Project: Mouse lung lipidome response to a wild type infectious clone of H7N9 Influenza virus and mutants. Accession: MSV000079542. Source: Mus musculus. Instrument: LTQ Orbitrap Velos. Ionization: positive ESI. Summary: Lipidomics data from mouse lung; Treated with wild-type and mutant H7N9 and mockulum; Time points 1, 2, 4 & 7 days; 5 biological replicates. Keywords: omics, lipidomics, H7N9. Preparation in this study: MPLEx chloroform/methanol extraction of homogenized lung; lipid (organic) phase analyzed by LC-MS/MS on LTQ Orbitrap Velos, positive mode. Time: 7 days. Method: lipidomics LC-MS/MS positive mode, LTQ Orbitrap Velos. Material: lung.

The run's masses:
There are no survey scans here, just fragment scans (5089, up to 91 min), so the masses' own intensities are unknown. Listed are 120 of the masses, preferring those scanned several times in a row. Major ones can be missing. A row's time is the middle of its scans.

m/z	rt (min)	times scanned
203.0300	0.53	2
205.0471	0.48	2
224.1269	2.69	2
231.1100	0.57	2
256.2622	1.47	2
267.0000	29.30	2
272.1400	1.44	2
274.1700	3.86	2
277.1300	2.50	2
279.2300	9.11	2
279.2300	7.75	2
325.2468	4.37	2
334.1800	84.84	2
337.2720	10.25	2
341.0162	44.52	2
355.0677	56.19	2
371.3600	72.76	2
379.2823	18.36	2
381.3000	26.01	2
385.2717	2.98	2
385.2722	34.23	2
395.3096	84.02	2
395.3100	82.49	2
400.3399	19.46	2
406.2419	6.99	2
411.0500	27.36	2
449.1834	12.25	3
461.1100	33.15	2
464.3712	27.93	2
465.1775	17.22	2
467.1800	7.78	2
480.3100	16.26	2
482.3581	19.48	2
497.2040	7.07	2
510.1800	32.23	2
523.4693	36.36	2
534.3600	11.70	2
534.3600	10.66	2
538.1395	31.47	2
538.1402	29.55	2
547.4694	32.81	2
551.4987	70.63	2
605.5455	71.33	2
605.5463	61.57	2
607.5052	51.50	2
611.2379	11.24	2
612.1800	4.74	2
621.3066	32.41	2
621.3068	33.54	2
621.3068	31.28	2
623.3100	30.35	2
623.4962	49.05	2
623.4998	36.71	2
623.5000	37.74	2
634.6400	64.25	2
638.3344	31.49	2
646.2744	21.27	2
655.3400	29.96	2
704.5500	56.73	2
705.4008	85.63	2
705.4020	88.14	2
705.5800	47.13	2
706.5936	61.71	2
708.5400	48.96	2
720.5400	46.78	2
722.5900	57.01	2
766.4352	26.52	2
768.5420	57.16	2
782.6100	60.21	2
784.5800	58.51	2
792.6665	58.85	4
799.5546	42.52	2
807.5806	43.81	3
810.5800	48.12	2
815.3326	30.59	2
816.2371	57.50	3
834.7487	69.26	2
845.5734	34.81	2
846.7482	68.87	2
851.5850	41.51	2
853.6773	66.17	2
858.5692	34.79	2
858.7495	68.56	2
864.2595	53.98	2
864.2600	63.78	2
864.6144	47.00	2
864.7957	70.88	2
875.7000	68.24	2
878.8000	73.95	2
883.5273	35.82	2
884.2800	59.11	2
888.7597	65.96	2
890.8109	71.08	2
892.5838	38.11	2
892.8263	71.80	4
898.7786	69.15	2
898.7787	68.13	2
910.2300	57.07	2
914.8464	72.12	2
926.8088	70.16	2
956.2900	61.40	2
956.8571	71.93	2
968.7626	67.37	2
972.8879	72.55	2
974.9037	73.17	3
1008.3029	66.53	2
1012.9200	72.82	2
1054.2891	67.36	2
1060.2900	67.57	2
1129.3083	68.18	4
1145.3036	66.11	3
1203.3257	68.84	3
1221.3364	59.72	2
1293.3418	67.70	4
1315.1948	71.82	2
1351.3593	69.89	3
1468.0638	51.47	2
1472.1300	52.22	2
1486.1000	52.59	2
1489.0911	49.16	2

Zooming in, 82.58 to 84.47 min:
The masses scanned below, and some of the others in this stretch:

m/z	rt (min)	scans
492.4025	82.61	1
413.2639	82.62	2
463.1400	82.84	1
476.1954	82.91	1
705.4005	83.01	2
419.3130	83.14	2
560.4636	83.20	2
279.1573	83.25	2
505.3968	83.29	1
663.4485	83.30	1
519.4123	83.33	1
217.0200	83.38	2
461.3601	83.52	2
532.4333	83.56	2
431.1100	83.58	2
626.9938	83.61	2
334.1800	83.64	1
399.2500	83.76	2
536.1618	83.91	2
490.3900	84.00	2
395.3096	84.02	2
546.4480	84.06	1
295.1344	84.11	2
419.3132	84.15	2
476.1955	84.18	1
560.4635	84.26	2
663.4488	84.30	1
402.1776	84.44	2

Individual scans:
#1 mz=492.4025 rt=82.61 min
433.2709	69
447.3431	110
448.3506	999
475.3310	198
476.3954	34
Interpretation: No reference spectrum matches. Formula candidates: C30H54NO4+, score 0.49.

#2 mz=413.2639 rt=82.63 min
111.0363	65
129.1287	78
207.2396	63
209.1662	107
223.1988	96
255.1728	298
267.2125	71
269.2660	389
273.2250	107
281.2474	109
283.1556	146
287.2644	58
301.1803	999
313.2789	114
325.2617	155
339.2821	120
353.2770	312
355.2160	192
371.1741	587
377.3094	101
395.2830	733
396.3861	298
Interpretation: Ion formula probably C24H38NaO4+.

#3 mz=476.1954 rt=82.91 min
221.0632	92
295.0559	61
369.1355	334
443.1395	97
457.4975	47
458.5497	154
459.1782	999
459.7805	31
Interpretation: Reads as siloxane background ion. This scan alone may not settle the call. Confidence 0.93.

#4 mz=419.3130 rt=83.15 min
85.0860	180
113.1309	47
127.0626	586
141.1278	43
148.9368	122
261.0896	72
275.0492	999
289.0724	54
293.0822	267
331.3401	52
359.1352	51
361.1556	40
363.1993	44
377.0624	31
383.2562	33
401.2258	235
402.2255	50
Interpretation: Ion formula probably C26H43O4+. This scan alone may not settle the call. Much of the strong signal is not assigned to this ion.

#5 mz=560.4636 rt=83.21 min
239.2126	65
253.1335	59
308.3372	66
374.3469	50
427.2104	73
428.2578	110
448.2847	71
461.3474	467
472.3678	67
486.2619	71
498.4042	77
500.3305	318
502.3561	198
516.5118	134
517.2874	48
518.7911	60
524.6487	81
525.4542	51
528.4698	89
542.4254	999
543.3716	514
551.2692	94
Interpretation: Ion formula probably C35H62NO4+. This scan alone may not settle the call. Much of the strong signal is not assigned to this ion.

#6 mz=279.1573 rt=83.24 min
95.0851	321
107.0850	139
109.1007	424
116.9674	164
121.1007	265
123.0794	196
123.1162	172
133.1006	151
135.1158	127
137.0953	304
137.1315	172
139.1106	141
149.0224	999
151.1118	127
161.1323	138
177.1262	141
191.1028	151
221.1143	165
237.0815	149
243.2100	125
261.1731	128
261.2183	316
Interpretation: Ion C16H23O4+, likely [M+H]+ of C16H22O4; structure open. Confidence 0.92. Likely class: Benzene and substituted derivatives.
Chance of each structure for C16H22O4 [M+H]+:
- 0.20 Dibutyl phthalate, CCCCOC(=O)c1ccccc1C(=O)OCCCC
- 0.11 Diisobutyl phthalate, CC(C)COC(=O)c1ccccc1C(=O)OCC(C)C
- 0.06 MEHP, CCCCC(CC)COC(=O)c1ccccc1C(=O)O
- 0.04 Octyl hydrogen phthalate, CCCCCCCCOC(=O)c1ccccc1C(=O)O
- 0.59 other

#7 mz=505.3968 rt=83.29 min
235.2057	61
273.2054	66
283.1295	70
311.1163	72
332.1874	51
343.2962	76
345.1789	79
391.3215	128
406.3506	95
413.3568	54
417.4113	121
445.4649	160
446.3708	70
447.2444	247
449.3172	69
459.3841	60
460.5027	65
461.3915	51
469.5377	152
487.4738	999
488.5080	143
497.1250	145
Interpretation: Ion formula probably C30H53N2O4+. This scan alone may not settle the call. Much of the strong signal is not assigned to this ion.

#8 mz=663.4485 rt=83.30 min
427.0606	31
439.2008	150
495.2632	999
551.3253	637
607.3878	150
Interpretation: Likely Tris(2,4-di-tert-butylphenyl)phosphate, CC(C)(C)c1ccc(OP(=O)(Oc2ccc(C(C)(C)C)cc2C(C)(C)C)Oc2ccc(C(C)(C)C)cc2C(C)(C)C)c(C(C)(C)C)c1 (C42H63O4P, [M+H]+). Confidence 0.80. Likely class: Organic phosphoric acids and derivatives.
Chance of each structure for C42H63O4P [M+H]+:
- 0.80 Tris(2,4-di-tert-butylphenyl)phosphate, CC(C)(C)c1ccc(OP(=O)(Oc2ccc(C(C)(C)C)cc2C(C)(C)C)Oc2ccc(C(C)(C)C)cc2C(C)(C)C)c(C(C)(C)C)c1
- 0.04 tris(3,5-ditert-butylphenyl) phosphate, CC(C)(C)c1cc(OP(=O)(Oc2cc(C(C)(C)C)cc(C(C)(C)C)c2)Oc2cc(C(C)(C)C)cc(C(C)(C)C)c2)cc(C(C)(C)C)c1
- 0.16 other

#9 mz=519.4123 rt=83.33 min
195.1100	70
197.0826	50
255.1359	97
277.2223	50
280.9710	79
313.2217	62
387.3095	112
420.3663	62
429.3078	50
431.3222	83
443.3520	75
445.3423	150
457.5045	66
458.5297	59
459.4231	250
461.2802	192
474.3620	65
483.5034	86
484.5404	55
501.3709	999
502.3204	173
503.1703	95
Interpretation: Ion formula probably C31H55N2O4+. This scan alone may not settle the call.

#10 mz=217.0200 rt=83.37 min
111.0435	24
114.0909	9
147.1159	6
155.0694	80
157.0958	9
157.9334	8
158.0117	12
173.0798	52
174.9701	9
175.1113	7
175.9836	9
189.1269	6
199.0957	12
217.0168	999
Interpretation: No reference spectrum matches. No formula scored well.

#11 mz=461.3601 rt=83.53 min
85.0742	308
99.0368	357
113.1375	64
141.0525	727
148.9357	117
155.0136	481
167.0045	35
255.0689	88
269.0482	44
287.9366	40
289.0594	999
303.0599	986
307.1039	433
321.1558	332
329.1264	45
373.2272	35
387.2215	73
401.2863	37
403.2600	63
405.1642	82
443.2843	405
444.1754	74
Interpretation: Composition C29H49O4+; not identified further. This scan alone may not settle the call. Much of the strong signal is not assigned to this ion.

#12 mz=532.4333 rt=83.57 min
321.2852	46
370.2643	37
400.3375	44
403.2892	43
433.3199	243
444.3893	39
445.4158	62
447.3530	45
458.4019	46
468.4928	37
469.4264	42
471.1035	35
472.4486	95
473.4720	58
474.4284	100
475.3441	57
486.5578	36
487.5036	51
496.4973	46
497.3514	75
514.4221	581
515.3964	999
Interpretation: Fragment formulas: 514.4221 C33H56NO3+, 474.4284 C31H56NO2+. Ion formula probably C33H58NO4+.

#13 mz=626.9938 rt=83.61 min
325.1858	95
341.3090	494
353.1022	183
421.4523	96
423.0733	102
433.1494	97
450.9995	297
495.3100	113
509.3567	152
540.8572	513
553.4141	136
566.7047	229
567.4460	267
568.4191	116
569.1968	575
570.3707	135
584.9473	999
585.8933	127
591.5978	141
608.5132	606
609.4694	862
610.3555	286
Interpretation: Reads as inorganic or metal-containing ion. This scan alone may not settle the call. Confidence 0.78.

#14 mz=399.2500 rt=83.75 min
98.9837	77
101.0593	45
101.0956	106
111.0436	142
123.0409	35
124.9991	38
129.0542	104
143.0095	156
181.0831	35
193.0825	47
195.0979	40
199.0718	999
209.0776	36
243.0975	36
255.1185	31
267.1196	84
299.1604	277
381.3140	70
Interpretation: Assigned ions: 299.1604 C12H28O6P+, 199.0718 C6H16O5P+, 143.0095 C2H8O5P+, 111.0436 C6H7O2+. Likely Tri(butoxyethyl)phosphate, CCCCOCCOP(=O)(OCCOCCCC)OCCOCCCC or a close isomer (C18H39O7P, [M+H]+). Confidence 0.88. Likely class: Organic phosphoric acids and derivatives.
Chance of each structure for C18H39O7P [M+H]+:
- 0.44 Tri(butoxyethyl)phosphate, CCCCOCCOP(=O)(OCCOCCCC)OCCOCCCC
- 0.56 other

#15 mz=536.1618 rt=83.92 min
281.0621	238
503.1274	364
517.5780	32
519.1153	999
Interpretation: Reads as siloxane background ion. This scan alone may not settle the call. Confidence 0.93.

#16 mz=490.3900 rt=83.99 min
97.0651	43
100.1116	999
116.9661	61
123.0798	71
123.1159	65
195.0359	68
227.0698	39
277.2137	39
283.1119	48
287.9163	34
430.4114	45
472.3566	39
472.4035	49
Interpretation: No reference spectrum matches. Formula candidates: C27H56NO4S+, score 0.33. Low-mass fragments fit 123.1159 C9H15+, 123.0798 C8H11O+, 100.1116 C6H14N+.

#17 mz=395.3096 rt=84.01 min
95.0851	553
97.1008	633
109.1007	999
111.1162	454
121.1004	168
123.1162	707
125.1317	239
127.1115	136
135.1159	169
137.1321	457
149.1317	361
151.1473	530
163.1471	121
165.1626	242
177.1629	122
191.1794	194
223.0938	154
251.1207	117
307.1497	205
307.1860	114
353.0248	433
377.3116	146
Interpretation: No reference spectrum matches. No formula scored well. Low-mass fragments fit 151.1473 C11H19+, 123.1162 C9H15+, 109.1007 C8H13+, 97.1008 C7H13+, 95.0851 C7H11+.

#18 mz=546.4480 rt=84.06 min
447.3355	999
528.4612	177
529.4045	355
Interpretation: Ion formula probably C34H60NO4+. This scan alone may not settle the call.

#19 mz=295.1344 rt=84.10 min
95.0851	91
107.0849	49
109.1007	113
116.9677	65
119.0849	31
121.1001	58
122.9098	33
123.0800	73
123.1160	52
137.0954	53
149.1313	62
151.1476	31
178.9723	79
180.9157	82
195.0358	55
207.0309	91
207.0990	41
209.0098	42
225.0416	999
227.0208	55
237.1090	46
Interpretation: Reads as siloxane background ion. Confidence 0.95.

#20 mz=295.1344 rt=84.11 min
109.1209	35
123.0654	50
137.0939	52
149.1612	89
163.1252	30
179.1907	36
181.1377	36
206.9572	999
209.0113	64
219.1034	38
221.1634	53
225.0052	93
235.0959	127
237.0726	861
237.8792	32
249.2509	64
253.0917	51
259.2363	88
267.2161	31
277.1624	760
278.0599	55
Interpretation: Reads as siloxane background ion. This scan alone may not settle the call. Confidence 0.93.

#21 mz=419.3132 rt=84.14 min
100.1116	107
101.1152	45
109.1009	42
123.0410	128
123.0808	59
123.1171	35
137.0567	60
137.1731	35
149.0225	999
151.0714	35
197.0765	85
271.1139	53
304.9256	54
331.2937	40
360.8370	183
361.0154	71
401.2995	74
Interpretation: [M+H]+ of C26H42O4; a weak lead is Diisononyl phthalate, CC(C)CCCCCCOC(=O)c1ccccc1C(=O)OCCCCCCC(C)C or something close to it. Confidence 0.51.

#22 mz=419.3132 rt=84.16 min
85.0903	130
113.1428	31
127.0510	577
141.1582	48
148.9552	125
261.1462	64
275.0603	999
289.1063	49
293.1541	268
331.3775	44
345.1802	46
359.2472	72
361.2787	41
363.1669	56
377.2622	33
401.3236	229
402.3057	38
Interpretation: Ion formula probably C26H43O4+. This scan alone may not settle the call. Much of the strong signal is not assigned to this ion.

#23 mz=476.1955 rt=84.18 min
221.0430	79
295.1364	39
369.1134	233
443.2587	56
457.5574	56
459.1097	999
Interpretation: Reads as siloxane background ion. This scan alone may not settle the call. Confidence 0.93.

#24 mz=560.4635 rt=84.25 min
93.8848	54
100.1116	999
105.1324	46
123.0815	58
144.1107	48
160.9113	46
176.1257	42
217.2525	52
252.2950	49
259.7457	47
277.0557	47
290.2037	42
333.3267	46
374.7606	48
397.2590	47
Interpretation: Ion formula probably C35H62NO4+. Confidence 0.62.

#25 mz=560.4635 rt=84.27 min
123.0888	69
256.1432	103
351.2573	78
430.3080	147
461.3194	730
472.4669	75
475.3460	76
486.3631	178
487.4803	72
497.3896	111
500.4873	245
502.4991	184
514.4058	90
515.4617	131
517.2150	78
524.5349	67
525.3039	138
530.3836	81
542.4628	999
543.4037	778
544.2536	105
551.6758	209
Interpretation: Ion formula probably C35H62NO4+. This scan alone may not settle the call. Much of the strong signal is not assigned to this ion.

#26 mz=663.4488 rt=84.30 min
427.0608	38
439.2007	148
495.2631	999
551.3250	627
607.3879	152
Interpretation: Likely Tris(2,4-di-tert-butylphenyl)phosphate, CC(C)(C)c1ccc(OP(=O)(Oc2ccc(C(C)(C)C)cc2C(C)(C)C)Oc2ccc(C(C)(C)C)cc2C(C)(C)C)c(C(C)(C)C)c1 (C42H63O4P, [M+H]+). Confidence 0.80. Likely class: Organic phosphoric acids and derivatives.
Chance of each structure for C42H63O4P [M+H]+:
- 0.80 Tris(2,4-di-tert-butylphenyl)phosphate, CC(C)(C)c1ccc(OP(=O)(Oc2ccc(C(C)(C)C)cc2C(C)(C)C)Oc2ccc(C(C)(C)C)cc2C(C)(C)C)c(C(C)(C)C)c1
- 0.04 tris(3,5-ditert-butylphenyl) phosphate, CC(C)(C)c1cc(OP(=O)(Oc2cc(C(C)(C)C)cc(C(C)(C)C)c2)Oc2cc(C(C)(C)C)cc(C(C)(C)C)c2)cc(C(C)(C)C)c1
- 0.16 other

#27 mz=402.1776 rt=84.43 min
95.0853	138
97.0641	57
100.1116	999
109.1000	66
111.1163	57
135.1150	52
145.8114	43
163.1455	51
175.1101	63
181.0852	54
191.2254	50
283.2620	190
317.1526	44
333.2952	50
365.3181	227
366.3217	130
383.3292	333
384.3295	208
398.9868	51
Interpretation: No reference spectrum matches. No formula scored well. Low-mass fragments fit 111.1163 C8H15+, 109.1000 C8H13+, 100.1116 C6H14N+, 95.0853 C7H11+.

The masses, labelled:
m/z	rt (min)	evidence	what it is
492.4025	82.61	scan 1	unknown
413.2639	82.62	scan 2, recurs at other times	tentatively C24H38NaO4+ (perhaps background, or a peak's tail)
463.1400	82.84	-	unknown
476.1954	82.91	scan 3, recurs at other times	probably a siloxane background ion (perhaps background, or a peak's tail)
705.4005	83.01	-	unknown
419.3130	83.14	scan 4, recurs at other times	tentatively C26H43O4+ (the spectrum may be mixed) (perhaps background, or a peak's tail)
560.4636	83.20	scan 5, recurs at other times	tentatively C35H62NO4+ (the spectrum may be mixed) (perhaps background, or a peak's tail)
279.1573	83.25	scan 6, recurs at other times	probably C16H22O4 [M+H]+ (perhaps background, or a peak's tail)
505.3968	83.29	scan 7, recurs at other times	tentatively C30H53N2O4+ (the spectrum may be mixed) (perhaps background, or a peak's tail)
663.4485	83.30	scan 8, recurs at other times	likely Tris(2,4-di-tert-butylphenyl)phosphate, C42H63O4P [M+H]+, usually a lab contaminant (perhaps background, or a peak's tail)
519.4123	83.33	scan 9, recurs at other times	tentatively C31H55N2O4+ (perhaps background, or a peak's tail)
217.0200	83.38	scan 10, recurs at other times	unknown (perhaps background, or a peak's tail)
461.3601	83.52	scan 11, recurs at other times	probably C29H49O4+ (the spectrum may be mixed) (perhaps background, or a peak's tail)
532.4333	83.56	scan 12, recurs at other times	tentatively C33H58NO4+ (perhaps background, or a peak's tail)
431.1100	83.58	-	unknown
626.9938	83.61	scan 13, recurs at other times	probably an inorganic or metal-containing ion (perhaps background, or a peak's tail)
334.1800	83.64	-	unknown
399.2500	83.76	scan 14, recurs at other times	likely Tri(butoxyethyl)phosphate or an isomer, C18H39O7P [M+H]+, usually a lab contaminant (perhaps background, or a peak's tail)
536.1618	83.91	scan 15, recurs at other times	probably a siloxane background ion (perhaps background, or a peak's tail)
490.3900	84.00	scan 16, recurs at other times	unknown (perhaps background, or a peak's tail)
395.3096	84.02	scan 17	unknown
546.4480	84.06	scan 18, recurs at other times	tentatively C34H60NO4+ (perhaps background, or a peak's tail)
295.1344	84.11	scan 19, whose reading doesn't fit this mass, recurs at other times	unknown (perhaps background, or a peak's tail)
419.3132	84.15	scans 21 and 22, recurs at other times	tentatively Diisononyl phthalate or an isomer, C26H42O4 [M+H]+, usually a lab contaminant (perhaps background, or a peak's tail)
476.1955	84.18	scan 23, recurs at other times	probably a siloxane background ion (perhaps background, or a peak's tail)
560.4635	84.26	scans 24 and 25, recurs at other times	tentatively C35H62NO4+ (perhaps background, or a peak's tail)
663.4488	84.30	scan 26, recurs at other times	likely Tris(2,4-di-tert-butylphenyl)phosphate, C42H63O4P [M+H]+, usually a lab contaminant (perhaps background, or a peak's tail)
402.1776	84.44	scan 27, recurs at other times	unknown (perhaps background, or a peak's tail)